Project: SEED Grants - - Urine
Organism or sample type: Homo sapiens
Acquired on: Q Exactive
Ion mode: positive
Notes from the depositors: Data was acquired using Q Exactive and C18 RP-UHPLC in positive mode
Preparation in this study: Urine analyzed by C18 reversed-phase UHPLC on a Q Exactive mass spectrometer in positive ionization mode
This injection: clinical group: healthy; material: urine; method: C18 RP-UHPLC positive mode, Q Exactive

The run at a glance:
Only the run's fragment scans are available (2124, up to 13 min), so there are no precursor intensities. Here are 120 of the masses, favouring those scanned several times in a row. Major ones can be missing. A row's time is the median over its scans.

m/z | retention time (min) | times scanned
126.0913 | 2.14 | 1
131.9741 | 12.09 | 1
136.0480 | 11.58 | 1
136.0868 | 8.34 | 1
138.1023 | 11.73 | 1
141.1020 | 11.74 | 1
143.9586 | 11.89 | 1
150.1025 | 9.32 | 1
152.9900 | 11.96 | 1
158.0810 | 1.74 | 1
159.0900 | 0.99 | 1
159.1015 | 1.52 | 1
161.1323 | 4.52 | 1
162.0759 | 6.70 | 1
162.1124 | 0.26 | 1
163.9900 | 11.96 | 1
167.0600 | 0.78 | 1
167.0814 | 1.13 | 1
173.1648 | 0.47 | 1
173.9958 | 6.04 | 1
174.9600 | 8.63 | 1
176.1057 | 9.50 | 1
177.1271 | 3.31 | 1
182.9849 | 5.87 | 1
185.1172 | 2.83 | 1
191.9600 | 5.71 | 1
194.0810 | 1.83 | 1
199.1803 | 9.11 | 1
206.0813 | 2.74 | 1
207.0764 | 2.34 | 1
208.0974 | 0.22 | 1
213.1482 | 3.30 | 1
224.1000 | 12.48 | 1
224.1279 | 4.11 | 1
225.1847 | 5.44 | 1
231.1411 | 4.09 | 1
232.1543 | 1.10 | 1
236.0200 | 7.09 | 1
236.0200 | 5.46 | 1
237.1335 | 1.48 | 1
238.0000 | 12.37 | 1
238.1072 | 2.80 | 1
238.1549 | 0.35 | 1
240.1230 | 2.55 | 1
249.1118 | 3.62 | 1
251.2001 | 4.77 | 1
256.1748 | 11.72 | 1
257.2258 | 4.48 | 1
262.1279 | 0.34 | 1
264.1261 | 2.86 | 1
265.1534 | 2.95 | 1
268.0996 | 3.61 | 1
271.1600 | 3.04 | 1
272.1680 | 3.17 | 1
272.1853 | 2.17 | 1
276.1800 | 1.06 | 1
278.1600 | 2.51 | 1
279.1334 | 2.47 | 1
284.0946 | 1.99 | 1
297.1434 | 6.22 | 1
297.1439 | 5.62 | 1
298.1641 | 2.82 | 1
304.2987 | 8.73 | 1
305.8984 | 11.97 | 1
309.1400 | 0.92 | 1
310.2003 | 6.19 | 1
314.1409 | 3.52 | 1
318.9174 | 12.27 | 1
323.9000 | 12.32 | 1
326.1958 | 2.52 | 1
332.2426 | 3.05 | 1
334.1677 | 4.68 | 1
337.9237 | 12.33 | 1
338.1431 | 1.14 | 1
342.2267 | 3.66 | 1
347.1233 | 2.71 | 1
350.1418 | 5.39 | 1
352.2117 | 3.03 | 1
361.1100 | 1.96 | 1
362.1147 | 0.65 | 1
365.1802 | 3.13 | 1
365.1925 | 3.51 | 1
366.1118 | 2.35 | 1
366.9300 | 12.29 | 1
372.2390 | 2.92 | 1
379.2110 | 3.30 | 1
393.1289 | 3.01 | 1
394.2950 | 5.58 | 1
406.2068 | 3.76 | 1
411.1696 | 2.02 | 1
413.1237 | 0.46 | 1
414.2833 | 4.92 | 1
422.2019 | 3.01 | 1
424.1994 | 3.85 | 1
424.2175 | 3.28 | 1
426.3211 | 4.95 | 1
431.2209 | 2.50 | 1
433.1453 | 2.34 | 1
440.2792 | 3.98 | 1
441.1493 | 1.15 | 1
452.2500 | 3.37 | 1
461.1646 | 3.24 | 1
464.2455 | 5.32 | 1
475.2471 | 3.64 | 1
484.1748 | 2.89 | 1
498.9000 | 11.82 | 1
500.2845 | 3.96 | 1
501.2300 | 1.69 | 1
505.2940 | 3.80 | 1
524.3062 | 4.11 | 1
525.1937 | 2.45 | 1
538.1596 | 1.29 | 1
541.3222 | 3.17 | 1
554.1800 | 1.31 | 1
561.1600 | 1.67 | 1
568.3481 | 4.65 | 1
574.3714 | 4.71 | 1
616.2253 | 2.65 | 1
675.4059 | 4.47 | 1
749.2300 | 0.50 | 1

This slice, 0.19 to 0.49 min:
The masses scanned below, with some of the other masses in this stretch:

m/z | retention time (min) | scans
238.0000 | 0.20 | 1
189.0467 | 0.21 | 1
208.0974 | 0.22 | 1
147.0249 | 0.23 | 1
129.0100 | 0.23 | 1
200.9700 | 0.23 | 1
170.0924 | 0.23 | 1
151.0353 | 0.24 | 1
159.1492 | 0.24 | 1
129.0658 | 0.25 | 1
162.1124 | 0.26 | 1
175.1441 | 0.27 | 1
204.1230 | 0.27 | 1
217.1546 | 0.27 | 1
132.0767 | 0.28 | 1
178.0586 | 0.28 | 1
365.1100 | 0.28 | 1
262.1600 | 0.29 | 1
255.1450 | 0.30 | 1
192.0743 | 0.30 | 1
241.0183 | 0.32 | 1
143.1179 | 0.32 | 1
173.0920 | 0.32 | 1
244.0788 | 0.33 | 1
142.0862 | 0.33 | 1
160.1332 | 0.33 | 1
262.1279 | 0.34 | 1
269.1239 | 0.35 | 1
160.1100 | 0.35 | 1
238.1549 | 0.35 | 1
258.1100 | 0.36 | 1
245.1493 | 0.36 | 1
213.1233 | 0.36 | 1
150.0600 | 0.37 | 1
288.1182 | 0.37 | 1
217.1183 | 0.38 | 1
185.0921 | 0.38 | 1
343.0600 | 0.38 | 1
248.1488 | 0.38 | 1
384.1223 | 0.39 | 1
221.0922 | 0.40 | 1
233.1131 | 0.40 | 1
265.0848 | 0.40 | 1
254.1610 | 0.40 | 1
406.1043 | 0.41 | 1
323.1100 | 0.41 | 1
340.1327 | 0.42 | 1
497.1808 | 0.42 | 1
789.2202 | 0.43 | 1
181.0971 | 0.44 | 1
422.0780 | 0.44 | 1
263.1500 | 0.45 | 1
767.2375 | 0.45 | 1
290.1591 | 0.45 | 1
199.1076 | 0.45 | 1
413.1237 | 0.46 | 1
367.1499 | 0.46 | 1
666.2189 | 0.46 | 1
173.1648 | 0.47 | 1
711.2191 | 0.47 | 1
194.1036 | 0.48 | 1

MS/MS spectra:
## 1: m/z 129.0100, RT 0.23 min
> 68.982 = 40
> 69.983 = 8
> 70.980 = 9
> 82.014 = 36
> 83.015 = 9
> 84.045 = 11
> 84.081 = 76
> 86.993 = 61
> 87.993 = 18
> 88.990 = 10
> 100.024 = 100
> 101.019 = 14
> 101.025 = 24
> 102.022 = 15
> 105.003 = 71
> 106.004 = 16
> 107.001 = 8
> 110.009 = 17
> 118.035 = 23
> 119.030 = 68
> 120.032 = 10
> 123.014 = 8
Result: No annotation.

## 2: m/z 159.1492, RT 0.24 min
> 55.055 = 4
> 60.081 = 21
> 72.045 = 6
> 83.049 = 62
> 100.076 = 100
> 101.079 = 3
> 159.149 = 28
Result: Ion formula C8H19N2O+; adduct and structure open.
Structure candidates for C8H19N2O [M]+, most likely first:
  (5-amino-5-oxopentyl)-trimethylazanium, C[N+](C)(C)CCCCC(N)=O (0.16)
  CC(CC(N)=O)C[N+](C)(C)C (in silico) (0.15)
  (5-amino-5-oxopentan-2-yl)-trimethylazanium, CC(CCC(N)=O)[N+](C)(C)C (0.09)
  not listed (0.60)
Assigned peaks:
  60.081 = C3H10N+ (C5H9NO lost)
  72.045 = C3H6NO+ (C5H13N lost)
  83.049 = C5H7O+
  100.076 = C5H10NO+ (C3H9N lost)
  159.149 = precursor

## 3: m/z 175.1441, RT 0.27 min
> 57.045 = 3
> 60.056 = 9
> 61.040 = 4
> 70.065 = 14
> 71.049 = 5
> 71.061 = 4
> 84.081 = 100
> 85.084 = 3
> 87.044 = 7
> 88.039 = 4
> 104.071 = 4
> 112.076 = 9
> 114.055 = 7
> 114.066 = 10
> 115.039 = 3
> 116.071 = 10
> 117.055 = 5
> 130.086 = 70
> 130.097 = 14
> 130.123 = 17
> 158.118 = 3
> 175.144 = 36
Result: Ion formula C8H19N2O2+; adduct and structure open. Class: Carboxylic acids and derivatives.
Assigned peaks:
  70.065 = C4H8N+ (C4H11NO2 lost)
  71.049 = C4H7O+ (C4H12N2O lost)
  71.061 = C3H7N2+ (C5H12O2 lost)
  84.081 = C5H10N+ (C3H9NO2 lost)
  87.044 = C4H7O2+ (C4H12N2 lost)
  112.076 = C6H10NO+
  116.071 = C5H10NO2+ (C3H9N lost)
  130.086 = C6H12NO2+ (C2H7N lost)
  130.123 = C7H16NO+ (CH3NO lost)
  175.144 = precursor

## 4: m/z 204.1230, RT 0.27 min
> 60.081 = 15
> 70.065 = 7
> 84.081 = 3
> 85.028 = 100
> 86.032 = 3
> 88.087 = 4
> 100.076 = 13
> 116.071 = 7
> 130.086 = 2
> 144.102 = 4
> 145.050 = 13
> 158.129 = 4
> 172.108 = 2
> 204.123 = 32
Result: [M]+ of C9H18NO4. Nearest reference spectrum Acetylcarnitine, CC(=O)OC(CC(=O)O)C[N+](C)(C)C; the fit is partial, so an isomer is as likely. Shorthand CAR 2:0.
Assigned peaks:
  60.081 = C3H10N+ (C6H8O4 lost)
  85.028 = C4H5O2+ (C5H13NO2 lost)
  144.102 = C7H14NO2+ (C2H4O2 lost)
  145.050 = C6H9O4+ (C3H9N lost)
  204.123 = precursor

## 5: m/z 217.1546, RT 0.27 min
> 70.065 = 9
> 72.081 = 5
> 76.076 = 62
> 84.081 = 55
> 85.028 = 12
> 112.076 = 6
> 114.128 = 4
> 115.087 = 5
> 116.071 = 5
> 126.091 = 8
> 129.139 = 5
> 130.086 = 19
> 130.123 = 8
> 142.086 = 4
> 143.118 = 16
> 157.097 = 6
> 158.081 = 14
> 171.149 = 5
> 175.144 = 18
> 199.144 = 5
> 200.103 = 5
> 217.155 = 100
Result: Ion formula C10H21N2O3+; adduct and structure open.
Assigned peaks:
  70.065 = C4H8N+ (C6H13NO3 lost)
  72.081 = C4H10N+ (C6H11NO3 lost)
  76.076 = C3H10NO+ (C7H11NO2 lost)
  84.081 = C5H10N+ (C5H11NO3 lost)
  85.028 = C4H5O2+ (C6H16N2O lost)
  112.076 = C6H10NO+ (C4H11NO2 lost)
  114.128 = C7H16N+ (C3H5NO3 lost)
  115.087 = C5H11N2O+ (C5H10O2 lost)
  116.071 = C5H10NO2+ (C5H11NO lost)
  126.091 = C7H12NO+ (C3H9NO2 lost)
  129.139 = C7H17N2+ (C3H4O3 lost)
  130.086 = C6H12NO2+ (C4H9NO lost)
  130.123 = C7H16NO+ (C3H5NO2 lost)
  142.086 = C7H12NO2+ (C3H9NO lost)
  143.118 = C7H15N2O+ (C3H6O2 lost)
  157.097 = C7H13N2O2+ (C3H8O lost)
  158.081 = C7H12NO3+ (C3H9N lost)
  171.149 = C9H19N2O+ (CH2O2 lost)
  175.144 = C8H19N2O2+ (C2H2O lost)
  199.144 = C10H19N2O2+ (H2O lost)
  217.155 = precursor

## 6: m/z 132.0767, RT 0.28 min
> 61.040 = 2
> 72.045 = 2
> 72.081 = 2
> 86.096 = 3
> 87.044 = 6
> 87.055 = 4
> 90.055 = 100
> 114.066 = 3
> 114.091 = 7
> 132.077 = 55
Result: Ion formula C4H10N3O2+; adduct and structure open.
Assigned peaks:
  90.055 = C3H8NO2+ (CH2N2 lost)
  132.077 = precursor

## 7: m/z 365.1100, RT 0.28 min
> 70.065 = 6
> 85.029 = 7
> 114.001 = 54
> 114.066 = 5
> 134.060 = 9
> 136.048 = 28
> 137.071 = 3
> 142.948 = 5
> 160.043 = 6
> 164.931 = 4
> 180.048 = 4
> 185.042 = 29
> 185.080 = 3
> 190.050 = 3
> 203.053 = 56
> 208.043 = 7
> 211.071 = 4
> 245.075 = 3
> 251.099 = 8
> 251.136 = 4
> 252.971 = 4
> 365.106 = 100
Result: Small ions: 85.029 C4H5O2+, 70.065 C4H8N+.

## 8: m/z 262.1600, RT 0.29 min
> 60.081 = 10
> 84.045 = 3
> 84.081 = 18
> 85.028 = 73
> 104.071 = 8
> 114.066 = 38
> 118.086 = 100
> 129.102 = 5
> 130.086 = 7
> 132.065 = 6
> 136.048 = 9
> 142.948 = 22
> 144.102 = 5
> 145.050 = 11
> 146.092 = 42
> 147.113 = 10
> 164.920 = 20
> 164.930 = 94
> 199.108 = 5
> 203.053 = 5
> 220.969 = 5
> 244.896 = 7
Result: Small ions: 147.113 C6H15N2O2+, 118.086 C5H12NO2+, 104.071 C4H10NO2+, 85.028 C4H5O2+, 84.081 C5H10N+, 60.081 C3H10N+. Often a marker: 85.028 (the acylcarnitine marker), 84.081 (lysine or pipecolate immonium); isomers are possible.

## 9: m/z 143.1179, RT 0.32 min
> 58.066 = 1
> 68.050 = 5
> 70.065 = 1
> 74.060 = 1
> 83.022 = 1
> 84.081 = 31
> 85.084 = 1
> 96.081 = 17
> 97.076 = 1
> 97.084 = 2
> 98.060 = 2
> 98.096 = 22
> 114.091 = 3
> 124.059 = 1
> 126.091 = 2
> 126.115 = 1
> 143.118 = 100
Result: Ion formula C7H15N2O+; adduct and structure open.
Assigned peaks:
  68.050 = C4H6N+ (C3H9NO lost)
  70.065 = C4H8N+ (C3H7NO lost)
  84.081 = C5H10N+ (C2H5NO lost)
  96.081 = C6H10N+ (CH5NO lost)
  97.076 = C5H9N2+ (C2H6O lost)
  98.060 = C5H8NO+ (C2H7N lost)
  98.096 = C6H12N+ (CH3NO lost)
  114.091 = C6H12NO+ (CH3N lost)
  126.091 = C7H12NO+ (NH3 lost)
  143.118 = precursor

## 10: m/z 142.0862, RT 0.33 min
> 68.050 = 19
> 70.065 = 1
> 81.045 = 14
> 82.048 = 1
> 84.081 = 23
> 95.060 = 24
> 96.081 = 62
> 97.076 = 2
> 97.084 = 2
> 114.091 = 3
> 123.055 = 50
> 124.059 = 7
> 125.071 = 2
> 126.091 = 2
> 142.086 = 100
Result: Ion formula C7H12NO2+; adduct and structure open.
Assigned peaks:
  68.050 = C4H6N+ (C3H6O2 lost)
  84.081 = C5H10N+ (C2H2O2 lost)
  96.081 = C6H10N+ (CH2O2 lost)
  114.091 = C6H12NO+ (CO lost)
  142.086 = precursor

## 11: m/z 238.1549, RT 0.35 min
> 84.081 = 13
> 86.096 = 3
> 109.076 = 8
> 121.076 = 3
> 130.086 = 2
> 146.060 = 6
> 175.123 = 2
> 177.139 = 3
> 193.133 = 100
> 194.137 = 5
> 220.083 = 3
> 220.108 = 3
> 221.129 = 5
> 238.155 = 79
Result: Ion formula C12H20N3O2+; adduct and structure open.
Assigned peaks:
  84.081 = C5H10N+ (C7H10N2O2 lost)
  109.076 = C6H9N2+ (C6H11NO2 lost)
  146.060 = C9H8NO+
  193.133 = C11H17N2O+ (CH3NO lost)
  221.129 = C12H17N2O2+ (NH3 lost)
  238.155 = precursor

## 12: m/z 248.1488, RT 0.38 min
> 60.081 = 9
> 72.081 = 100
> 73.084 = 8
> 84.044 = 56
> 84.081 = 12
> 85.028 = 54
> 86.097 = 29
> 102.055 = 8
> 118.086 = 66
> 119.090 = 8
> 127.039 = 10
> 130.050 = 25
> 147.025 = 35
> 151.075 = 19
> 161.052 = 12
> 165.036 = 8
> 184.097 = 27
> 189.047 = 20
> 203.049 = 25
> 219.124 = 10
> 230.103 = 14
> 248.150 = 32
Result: CAR 4:0;O, C11H21NO5, [M+H]+; acylcarnitine by its class-specific fragments.
Assigned peaks:
  60.081 = C3H10N+ (C8H12O5 lost)
  72.081 = C4H10N+ (C7H12O5 lost)
  84.044 = C4H6NO+ (C7H16O4 lost)
  84.081 = C5H10N+ (C6H12O5 lost)
  85.028 = C4H5O2+ (C7H17NO3 lost)
  86.097 = C5H12N+ (C6H10O5 lost)
  102.055 = C4H8NO2+ (C7H14O3 lost)
  118.086 = C5H12NO2+ (C6H10O3 lost)
  127.039 = C6H7O3+
  130.050 = C5H8NO3+ (C6H14O2 lost)
  151.075 = C9H11O2+
  184.097 = C9H14NO3+
  248.150 = precursor

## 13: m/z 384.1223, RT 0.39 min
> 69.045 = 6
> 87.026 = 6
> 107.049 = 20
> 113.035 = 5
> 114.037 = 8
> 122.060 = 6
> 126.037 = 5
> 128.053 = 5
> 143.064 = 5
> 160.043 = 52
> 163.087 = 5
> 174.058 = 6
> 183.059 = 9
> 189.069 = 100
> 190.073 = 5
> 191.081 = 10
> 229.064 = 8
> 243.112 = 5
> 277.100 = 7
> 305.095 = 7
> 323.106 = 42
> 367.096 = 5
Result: Tentatively amoxicilloic acid, CC1(C)SC(C(NC(=O)C(N)c2ccc(O)cc2)C(=O)O)NC1C(=O)O or a related isomer (C16H21N3O6S, [M+H]+).
Assigned peaks:
  69.045 = C3H5N2+
  87.026 = C4H7S+
  107.049 = C7H7O+
  113.035 = C4H5N2O2+
  114.037 = C5H8NS+
  122.060 = C7H8NO+
  126.037 = C6H8NS+
  128.053 = C6H10NS+
  143.064 = C6H11N2S+
  160.043 = C6H10NO2S+
  163.087 = C9H11N2O+
  174.058 = C7H12NO2S+
  183.059 = C8H11N2OS+
  191.081 = C10H11N2O2+ (C6H11NO4S lost)
  229.064 = C9H13N2O3S+ (C7H9NO3 lost)
  243.112 = C14H15N2O2+ (C2H7NO4S lost)
  277.100 = C14H17N2O2S+ (C2H5NO4 lost)
  305.095 = C15H17N2O3S+ (CH5NO3 lost)
  323.106 = C15H19N2O4S+ (CH3NO2 lost)
  367.096 = C16H19N2O6S+ (NH3 lost)

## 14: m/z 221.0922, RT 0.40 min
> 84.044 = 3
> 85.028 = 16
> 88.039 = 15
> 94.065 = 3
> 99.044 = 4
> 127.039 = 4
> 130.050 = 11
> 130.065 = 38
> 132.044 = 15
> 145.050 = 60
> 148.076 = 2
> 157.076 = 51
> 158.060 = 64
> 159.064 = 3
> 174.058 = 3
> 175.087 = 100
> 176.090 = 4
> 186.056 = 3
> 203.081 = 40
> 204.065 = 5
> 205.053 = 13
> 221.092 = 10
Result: Ion C11H13N2O3+, likely [M+H]+ of C11H12N2O3; structure open.
Structure candidates for C11H12N2O3 [M+H]+, most likely first:
  Oxindolylalanine, NC(CC1C(=O)Nc2ccccc21)C(=O)O (0.33)
  O=C(O)C1CC2(O)c3ccccc3NC2N1 (0.12)
  O=CC1CC2(O)c3ccccc3NC2(O)N1 (0.05)
  not listed (0.50)
Assigned peaks:
  85.028 = C4H5O2+ (C7H8N2O lost)
  88.039 = C3H6NO2+ (C8H7NO lost)
  99.044 = C5H7O2+ (C6H6N2O lost)
  130.050 = C5H8NO3+ (C6H5N lost)
  130.065 = C9H8N+ (C2H5NO3 lost)
  132.044 = C8H6NO+ (C3H7NO2 lost)
  157.076 = C10H9N2+ (CH2O2 + H2O lost)
  158.060 = C10H8NO+ (CH5NO2 lost)
  175.087 = C10H11N2O+ (CH2O2 lost)
  203.081 = C11H11N2O2+ (H2O lost)
  204.065 = C11H10NO3+ (NH3 lost)
  221.092 = precursor

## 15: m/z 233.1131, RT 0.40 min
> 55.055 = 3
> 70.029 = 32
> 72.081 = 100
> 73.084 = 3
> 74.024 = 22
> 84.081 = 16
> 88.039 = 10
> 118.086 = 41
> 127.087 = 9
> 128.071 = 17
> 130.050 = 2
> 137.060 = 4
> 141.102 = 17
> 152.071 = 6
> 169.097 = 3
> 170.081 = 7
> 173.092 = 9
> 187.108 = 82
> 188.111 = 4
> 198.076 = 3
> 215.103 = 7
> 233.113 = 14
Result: Ion C9H17N2O5+, likely [M+H]+ of C9H16N2O5; structure open.
Structure candidates for C9H16N2O5 [M+H]+, most likely first:
  CC(C)C(NC(=O)CC(N)C(=O)O)C(=O)O (0.46)
  Aspartyl-Valine, CC(C)C(NC(=O)C(N)CC(=O)O)C(=O)O (0.17)
  not listed (0.37)
Assigned peaks:
  70.029 = C3H4NO+ (C6H13NO4 lost)
  72.081 = C4H10N+ (C5H7NO5 lost)
  74.024 = C2H4NO2+ (C7H13NO3 lost)
  84.081 = C5H10N+ (C4H7NO5 lost)
  88.039 = C3H6NO2+ (C6H11NO3 lost)
  118.086 = C5H12NO2+ (C4H5NO3 lost)
  127.087 = C6H11N2O+ (C3H6O4 lost)
  128.071 = C6H10NO2+ (C3H7NO3 lost)
  141.102 = C7H13N2O+ (C2H4O4 lost)
  152.071 = C8H10NO2+
  170.081 = C8H12NO3+ (CH5NO2 lost)
  173.092 = C7H13N2O3+ (C2H4O2 lost)
  187.108 = C8H15N2O3+ (CH2O2 lost)
  215.103 = C9H15N2O4+ (H2O lost)
  233.113 = precursor

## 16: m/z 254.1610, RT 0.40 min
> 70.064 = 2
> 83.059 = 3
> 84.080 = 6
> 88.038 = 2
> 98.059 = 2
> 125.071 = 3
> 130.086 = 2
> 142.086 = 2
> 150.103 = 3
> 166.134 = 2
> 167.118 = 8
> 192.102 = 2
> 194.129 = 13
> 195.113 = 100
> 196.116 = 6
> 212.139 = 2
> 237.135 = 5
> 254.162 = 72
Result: Ion formula C11H20N5O2+; adduct and structure open. Class: Carboxylic acids and derivatives.
Assigned peaks:
  167.118 = C9H15N2O+ (C2H5N3O lost)
  194.129 = C10H16N3O+ (CH4N2O lost)
  195.113 = C10H15N2O2+ (CH5N3 lost)
  237.135 = C11H17N4O2+ (NH3 lost)
  254.162 = precursor

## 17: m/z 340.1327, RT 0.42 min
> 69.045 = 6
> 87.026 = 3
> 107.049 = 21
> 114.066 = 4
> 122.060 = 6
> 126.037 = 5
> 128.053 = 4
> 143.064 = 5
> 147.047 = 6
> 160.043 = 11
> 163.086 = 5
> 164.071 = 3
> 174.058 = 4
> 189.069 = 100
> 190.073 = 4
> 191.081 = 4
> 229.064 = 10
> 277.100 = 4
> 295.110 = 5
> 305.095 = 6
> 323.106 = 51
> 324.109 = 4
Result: [M+H]+ of C15H21N3O4S; best candidate, uncertain: CC1(C)SC(CNC(=O)C(N)c2ccc(O)cc2)NC1C(=O)O. Class: Carboxylic acids and derivatives.
Structure candidates for C15H21N3O4S [M+H]+, most likely first:
  CC1(C)SC(CNC(=O)C(N)c2ccc(O)cc2)NC1C(=O)O (0.61)
  not listed (0.39)
Assigned peaks:
  69.045 = C3H5N2+
  107.049 = C7H7O+
  114.066 = C4H8N3O+
  122.060 = C7H8NO+
  126.037 = C6H8NS+
  128.053 = C6H10NS+
  143.064 = C6H11N2S+ (C9H11NO4 lost)
  147.047 = C6H11O2S+ (C9H11N3O2 lost)
  160.043 = C6H10NO2S+ (C9H12N2O2 lost)
  163.086 = C9H11N2O+ (C6H11NO3S lost)
  174.058 = C7H12NO2S+ (C8H10N2O2 lost)
  189.069 = C7H13N2O2S+ (C8H9NO2 lost)
  191.081 = C10H11N2O2+ (C5H11NO2S lost)
  229.064 = C9H13N2O3S+ (C6H9NO lost)
  295.110 = C14H19N2O3S+ (CH3NO lost)
  305.095 = C15H17N2O3S+ (H2O + NH3 lost)
  323.106 = C15H19N2O4S+ (NH3 lost)

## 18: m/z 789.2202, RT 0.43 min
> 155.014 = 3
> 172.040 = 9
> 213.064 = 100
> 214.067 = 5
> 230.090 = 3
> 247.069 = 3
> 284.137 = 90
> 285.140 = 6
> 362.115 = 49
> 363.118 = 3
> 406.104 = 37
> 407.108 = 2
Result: Appears at about the same time as scan 13, and together they fit one molecule, C16H21N3O6S, as [M+H]+ there and [2M+Na]+ here. That would make the ion C32H42N6NaO12S2+.
Assigned peaks:
  172.040 = C5H11NNaO2S+
  213.064 = C10H10N2NaO2+

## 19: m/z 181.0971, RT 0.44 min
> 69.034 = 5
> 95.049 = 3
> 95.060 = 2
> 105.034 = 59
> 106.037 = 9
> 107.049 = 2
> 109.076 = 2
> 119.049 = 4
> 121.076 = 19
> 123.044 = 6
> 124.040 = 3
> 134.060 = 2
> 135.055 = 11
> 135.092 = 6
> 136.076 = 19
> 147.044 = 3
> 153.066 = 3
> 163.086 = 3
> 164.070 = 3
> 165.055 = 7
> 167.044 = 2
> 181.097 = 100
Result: Ion formula C9H13N2O2+; adduct and structure open.
Assigned peaks:
  69.034 = C4H5O+ (C5H8N2O lost)
  95.049 = C6H7O+ (C3H6N2O lost)
  105.034 = C7H5O+ (C2H8N2O lost)
  109.076 = C6H9N2+ (C3H4O2 lost)
  119.049 = C8H7O+ (CH6N2O lost)
  121.076 = C7H9N2+ (C2H4O2 lost)
  123.044 = C7H7O2+ (C2H6N2 lost)
  124.040 = C6H6NO2+ (C3H7N lost)
  135.055 = C7H7N2O+ (C2H6O lost)
  135.092 = C8H11N2+ (CH2O2 lost)
  136.076 = C8H10NO+ (CH3NO lost)
  153.066 = C7H9N2O2+ (C2H4 lost)
  163.086 = C9H11N2O+ (H2O lost)
  164.070 = C9H10NO2+ (NH3 lost)
  181.097 = precursor

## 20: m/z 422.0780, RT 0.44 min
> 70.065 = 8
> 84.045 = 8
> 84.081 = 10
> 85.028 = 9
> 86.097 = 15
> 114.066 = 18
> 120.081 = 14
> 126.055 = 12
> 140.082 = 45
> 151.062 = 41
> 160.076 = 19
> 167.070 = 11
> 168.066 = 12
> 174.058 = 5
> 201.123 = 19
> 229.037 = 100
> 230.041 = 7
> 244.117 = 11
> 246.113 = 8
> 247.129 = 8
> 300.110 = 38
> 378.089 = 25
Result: Elutes with scan 13, and the two masses fit one molecule, C16H21N3O6S, as [M+H]+ there and [M+K]+ here. The ion is then C16H21KN3O6S+.
Assigned peaks:
  70.065 = C4H8N+
  84.045 = C4H6NO+
  84.081 = C5H10N+
  85.028 = C4H5O2+
  86.097 = C5H12N+
  114.066 = C4H8N3O+
  120.081 = C8H10N+
  126.055 = C6H8NO2+
  140.082 = C6H10N3O+
  160.076 = C10H10NO+
  167.070 = C9H11O3+
  168.066 = C8H10NO3+
  174.058 = C7H12NO2S+
  201.123 = C9H17N2O3+
  229.037 = C10H10KN2O2+ (C6H11NO4S lost)
  244.117 = C11H18NO5+ (C5H3KN2OS lost)
  246.113 = C14H16NO3+ (C2H5KN2O3S lost)
  247.129 = C10H19N2O5+ (C6H2KNOS lost)
  300.110 = C14H19KN3O2+ (C2H2O4S lost)
  378.089 = C15H21KN3O4S+ (CO2 lost)

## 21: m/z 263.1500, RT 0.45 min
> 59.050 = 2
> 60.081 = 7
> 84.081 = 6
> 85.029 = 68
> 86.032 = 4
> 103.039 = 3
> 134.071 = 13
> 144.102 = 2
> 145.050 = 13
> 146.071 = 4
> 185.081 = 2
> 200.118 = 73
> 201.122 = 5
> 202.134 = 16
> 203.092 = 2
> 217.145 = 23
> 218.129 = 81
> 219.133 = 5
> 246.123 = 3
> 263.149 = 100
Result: Best ion formula, uncertain: C13H19N4O2+.
Assigned peaks:
  60.081 = C3H10N+
  84.081 = C5H10N+ (C8H9N3O2 lost)
  85.029 = C4H5O2+ (C9H14N4 lost)
  134.071 = C7H8N3+ (C6H11NO2 lost)
  146.071 = C8H8N3+ (C5H11NO2 lost)
  200.118 = C12H14N3+ (CH5NO2 lost)
  202.134 = C12H16N3+ (CH3NO2 lost)
  217.145 = C12H17N4+ (CH2O2 lost)
  218.129 = C12H16N3O+ (CH3NO lost)
  263.149 = precursor

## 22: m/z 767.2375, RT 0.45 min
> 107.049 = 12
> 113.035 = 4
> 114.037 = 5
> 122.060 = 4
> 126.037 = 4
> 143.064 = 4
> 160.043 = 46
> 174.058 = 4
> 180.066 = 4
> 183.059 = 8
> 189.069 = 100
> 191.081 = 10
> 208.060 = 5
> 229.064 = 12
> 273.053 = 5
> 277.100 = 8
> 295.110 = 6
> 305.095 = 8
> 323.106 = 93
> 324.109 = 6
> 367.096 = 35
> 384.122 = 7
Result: Elutes with scan 13, and together they fit one molecule, C16H21N3O6S, as [M+H]+ there and [2M+H]+ here. That would make the ion C32H43N6O12S2+.
Assigned peaks:
  107.049 = C7H7O+
  113.035 = C4H5N2O2+
  114.037 = C5H8NS+
  122.060 = C7H8NO+
  126.037 = C6H8NS+
  143.064 = C6H11N2S+
  160.043 = C6H10NO2S+
  174.058 = C7H12NO2S+
  180.066 = C9H10NO3+
  183.059 = C8H11N2OS+
  191.081 = C10H11N2O2+
  208.060 = C10H10NO4+

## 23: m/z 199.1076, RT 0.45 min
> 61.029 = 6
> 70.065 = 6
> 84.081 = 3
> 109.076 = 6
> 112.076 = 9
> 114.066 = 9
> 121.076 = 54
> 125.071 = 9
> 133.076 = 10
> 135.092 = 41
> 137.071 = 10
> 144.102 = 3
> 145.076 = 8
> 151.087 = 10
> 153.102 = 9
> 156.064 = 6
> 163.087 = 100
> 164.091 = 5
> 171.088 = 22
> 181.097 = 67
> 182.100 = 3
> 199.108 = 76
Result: Ion C9H15N2O3+, likely [M+H]+ of C9H14N2O3; structure open. Class: Diazines.
Structure candidates for C9H14N2O3 [M+H]+, most likely first:
  2-Methyl-3-(2',3',4'-trihydroxybutyl)pyrazine, Cc1nccnc1CC(O)C(O)CO (0.26)
  4-(6-methylpyrazin-2-yl)butane-1,2,3-triol, Cc1cncc(CC(O)C(O)CO)n1 (0.22)
  not listed (0.52)
Assigned peaks:
  61.029 = C2H5O2+ (C7H10N2O lost)
  70.065 = C4H8N+ (C5H7NO3 lost)
  109.076 = C6H9N2+ (C3H6O3 lost)
  112.076 = C6H10NO+ (C3H5NO2 lost)
  121.076 = C7H9N2+ (C2H6O3 lost)
  125.071 = C6H9N2O+ (C3H6O2 lost)
  133.076 = C8H9N2+
  135.092 = C8H11N2+ (CH2O2 + H2O lost)
  137.071 = C7H9N2O+ (C2H6O2 lost)
  145.076 = C9H9N2+ (3 H2O lost)
  151.087 = C8H11N2O+ (CH4O2 lost)
  153.102 = C8H13N2O+ (CH2O2 lost)
  163.087 = C9H11N2O+ (2 H2O lost)
  181.097 = C9H13N2O2+ (H2O lost)
  199.108 = precursor

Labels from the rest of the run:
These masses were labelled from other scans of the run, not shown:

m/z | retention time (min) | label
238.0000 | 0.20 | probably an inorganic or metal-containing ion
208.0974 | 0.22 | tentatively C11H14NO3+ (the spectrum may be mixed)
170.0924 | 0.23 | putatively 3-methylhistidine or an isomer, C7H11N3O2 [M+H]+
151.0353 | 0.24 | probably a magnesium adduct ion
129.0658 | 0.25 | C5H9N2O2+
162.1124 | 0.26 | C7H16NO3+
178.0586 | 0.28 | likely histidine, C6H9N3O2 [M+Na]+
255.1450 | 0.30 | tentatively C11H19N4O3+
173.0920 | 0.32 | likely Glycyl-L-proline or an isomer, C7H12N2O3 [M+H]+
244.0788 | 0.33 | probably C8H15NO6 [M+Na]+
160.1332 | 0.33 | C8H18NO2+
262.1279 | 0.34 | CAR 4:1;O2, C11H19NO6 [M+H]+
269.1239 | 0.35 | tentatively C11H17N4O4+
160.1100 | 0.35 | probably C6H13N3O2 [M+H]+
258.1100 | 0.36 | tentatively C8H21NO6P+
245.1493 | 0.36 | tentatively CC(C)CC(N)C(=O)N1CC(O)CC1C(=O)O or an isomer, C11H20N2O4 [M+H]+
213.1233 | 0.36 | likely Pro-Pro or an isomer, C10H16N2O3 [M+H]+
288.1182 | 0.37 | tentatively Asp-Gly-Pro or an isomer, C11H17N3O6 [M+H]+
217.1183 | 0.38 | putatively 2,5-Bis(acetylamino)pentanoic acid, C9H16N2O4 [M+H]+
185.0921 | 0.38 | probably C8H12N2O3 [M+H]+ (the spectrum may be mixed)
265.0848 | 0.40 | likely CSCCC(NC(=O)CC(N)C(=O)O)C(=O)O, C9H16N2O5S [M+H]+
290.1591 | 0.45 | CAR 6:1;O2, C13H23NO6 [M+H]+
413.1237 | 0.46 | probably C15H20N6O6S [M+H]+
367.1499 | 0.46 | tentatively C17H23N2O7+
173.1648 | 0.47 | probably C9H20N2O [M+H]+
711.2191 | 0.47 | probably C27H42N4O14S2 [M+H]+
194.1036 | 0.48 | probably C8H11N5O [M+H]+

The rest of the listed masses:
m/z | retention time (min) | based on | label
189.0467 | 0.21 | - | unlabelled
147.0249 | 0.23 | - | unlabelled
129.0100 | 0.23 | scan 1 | unlabelled
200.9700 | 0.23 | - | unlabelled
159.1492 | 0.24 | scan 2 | C8H19N2O+
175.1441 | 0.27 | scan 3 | C8H19N2O2+
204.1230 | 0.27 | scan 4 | tentatively Acetylcarnitine or an isomer, C9H18NO4 [M]+
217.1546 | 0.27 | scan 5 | C10H21N2O3+
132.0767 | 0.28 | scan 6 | C4H10N3O2+
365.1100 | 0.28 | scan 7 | unlabelled
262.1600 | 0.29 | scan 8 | unlabelled
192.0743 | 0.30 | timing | probably [M+Na]+ of the molecule that gives 170.0924 (putatively 3-methylhistidine or an isomer)
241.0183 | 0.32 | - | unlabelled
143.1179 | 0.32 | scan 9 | C7H15N2O+
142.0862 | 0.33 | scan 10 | C7H12NO2+
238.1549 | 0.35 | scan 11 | C12H20N3O2+
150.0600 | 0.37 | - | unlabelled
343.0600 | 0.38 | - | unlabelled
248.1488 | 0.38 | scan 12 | CAR 4:0;O, C11H21NO5 [M+H]+
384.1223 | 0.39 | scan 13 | tentatively amoxicilloic acid or an isomer, C16H21N3O6S [M+H]+
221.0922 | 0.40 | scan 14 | probably C11H12N2O3 [M+H]+
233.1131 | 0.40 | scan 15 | probably C9H16N2O5 [M+H]+
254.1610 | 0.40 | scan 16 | C11H20N5O2+
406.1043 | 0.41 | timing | probably [M+Na]+ of the molecule that gives 384.1223 (tentatively amoxicilloic acid or an isomer)
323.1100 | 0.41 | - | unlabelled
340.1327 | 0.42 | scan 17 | tentatively CC1(C)SC(CNC(=O)C(N)c2ccc(O)cc2)NC1C(=O)O, C15H21N3O4S [M+H]+
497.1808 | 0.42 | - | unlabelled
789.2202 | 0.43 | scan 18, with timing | probably [2M+Na]+ of the molecule that gives 384.1223 (tentatively amoxicilloic acid or an isomer)
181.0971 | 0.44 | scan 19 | C9H13N2O2+
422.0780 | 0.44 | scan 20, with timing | probably [M+K]+ of the molecule that gives 384.1223 (tentatively amoxicilloic acid or an isomer)
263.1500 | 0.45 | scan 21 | tentatively C13H19N4O2+
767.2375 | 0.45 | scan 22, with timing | probably [2M+H]+ of the molecule that gives 384.1223 (tentatively amoxicilloic acid or an isomer)
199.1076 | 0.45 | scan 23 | probably C9H14N2O3 [M+H]+
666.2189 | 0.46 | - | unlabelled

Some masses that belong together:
- At 0.23 min, 2 masses probably come from one molecule, putatively 3-methylhistidine or an isomer (C7H11N3O2): 170.0924 [M+H]+ and 192.0743 [M+Na]+.
- At 0.39 min, 5 masses probably come from one molecule, tentatively amoxicilloic acid or an isomer (C16H21N3O6S): 384.1223 [M+H]+, 406.1043 [M+Na]+, 422.0780 [M+K]+, 767.2375 [2M+H]+ and 789.2202 [2M+Na]+.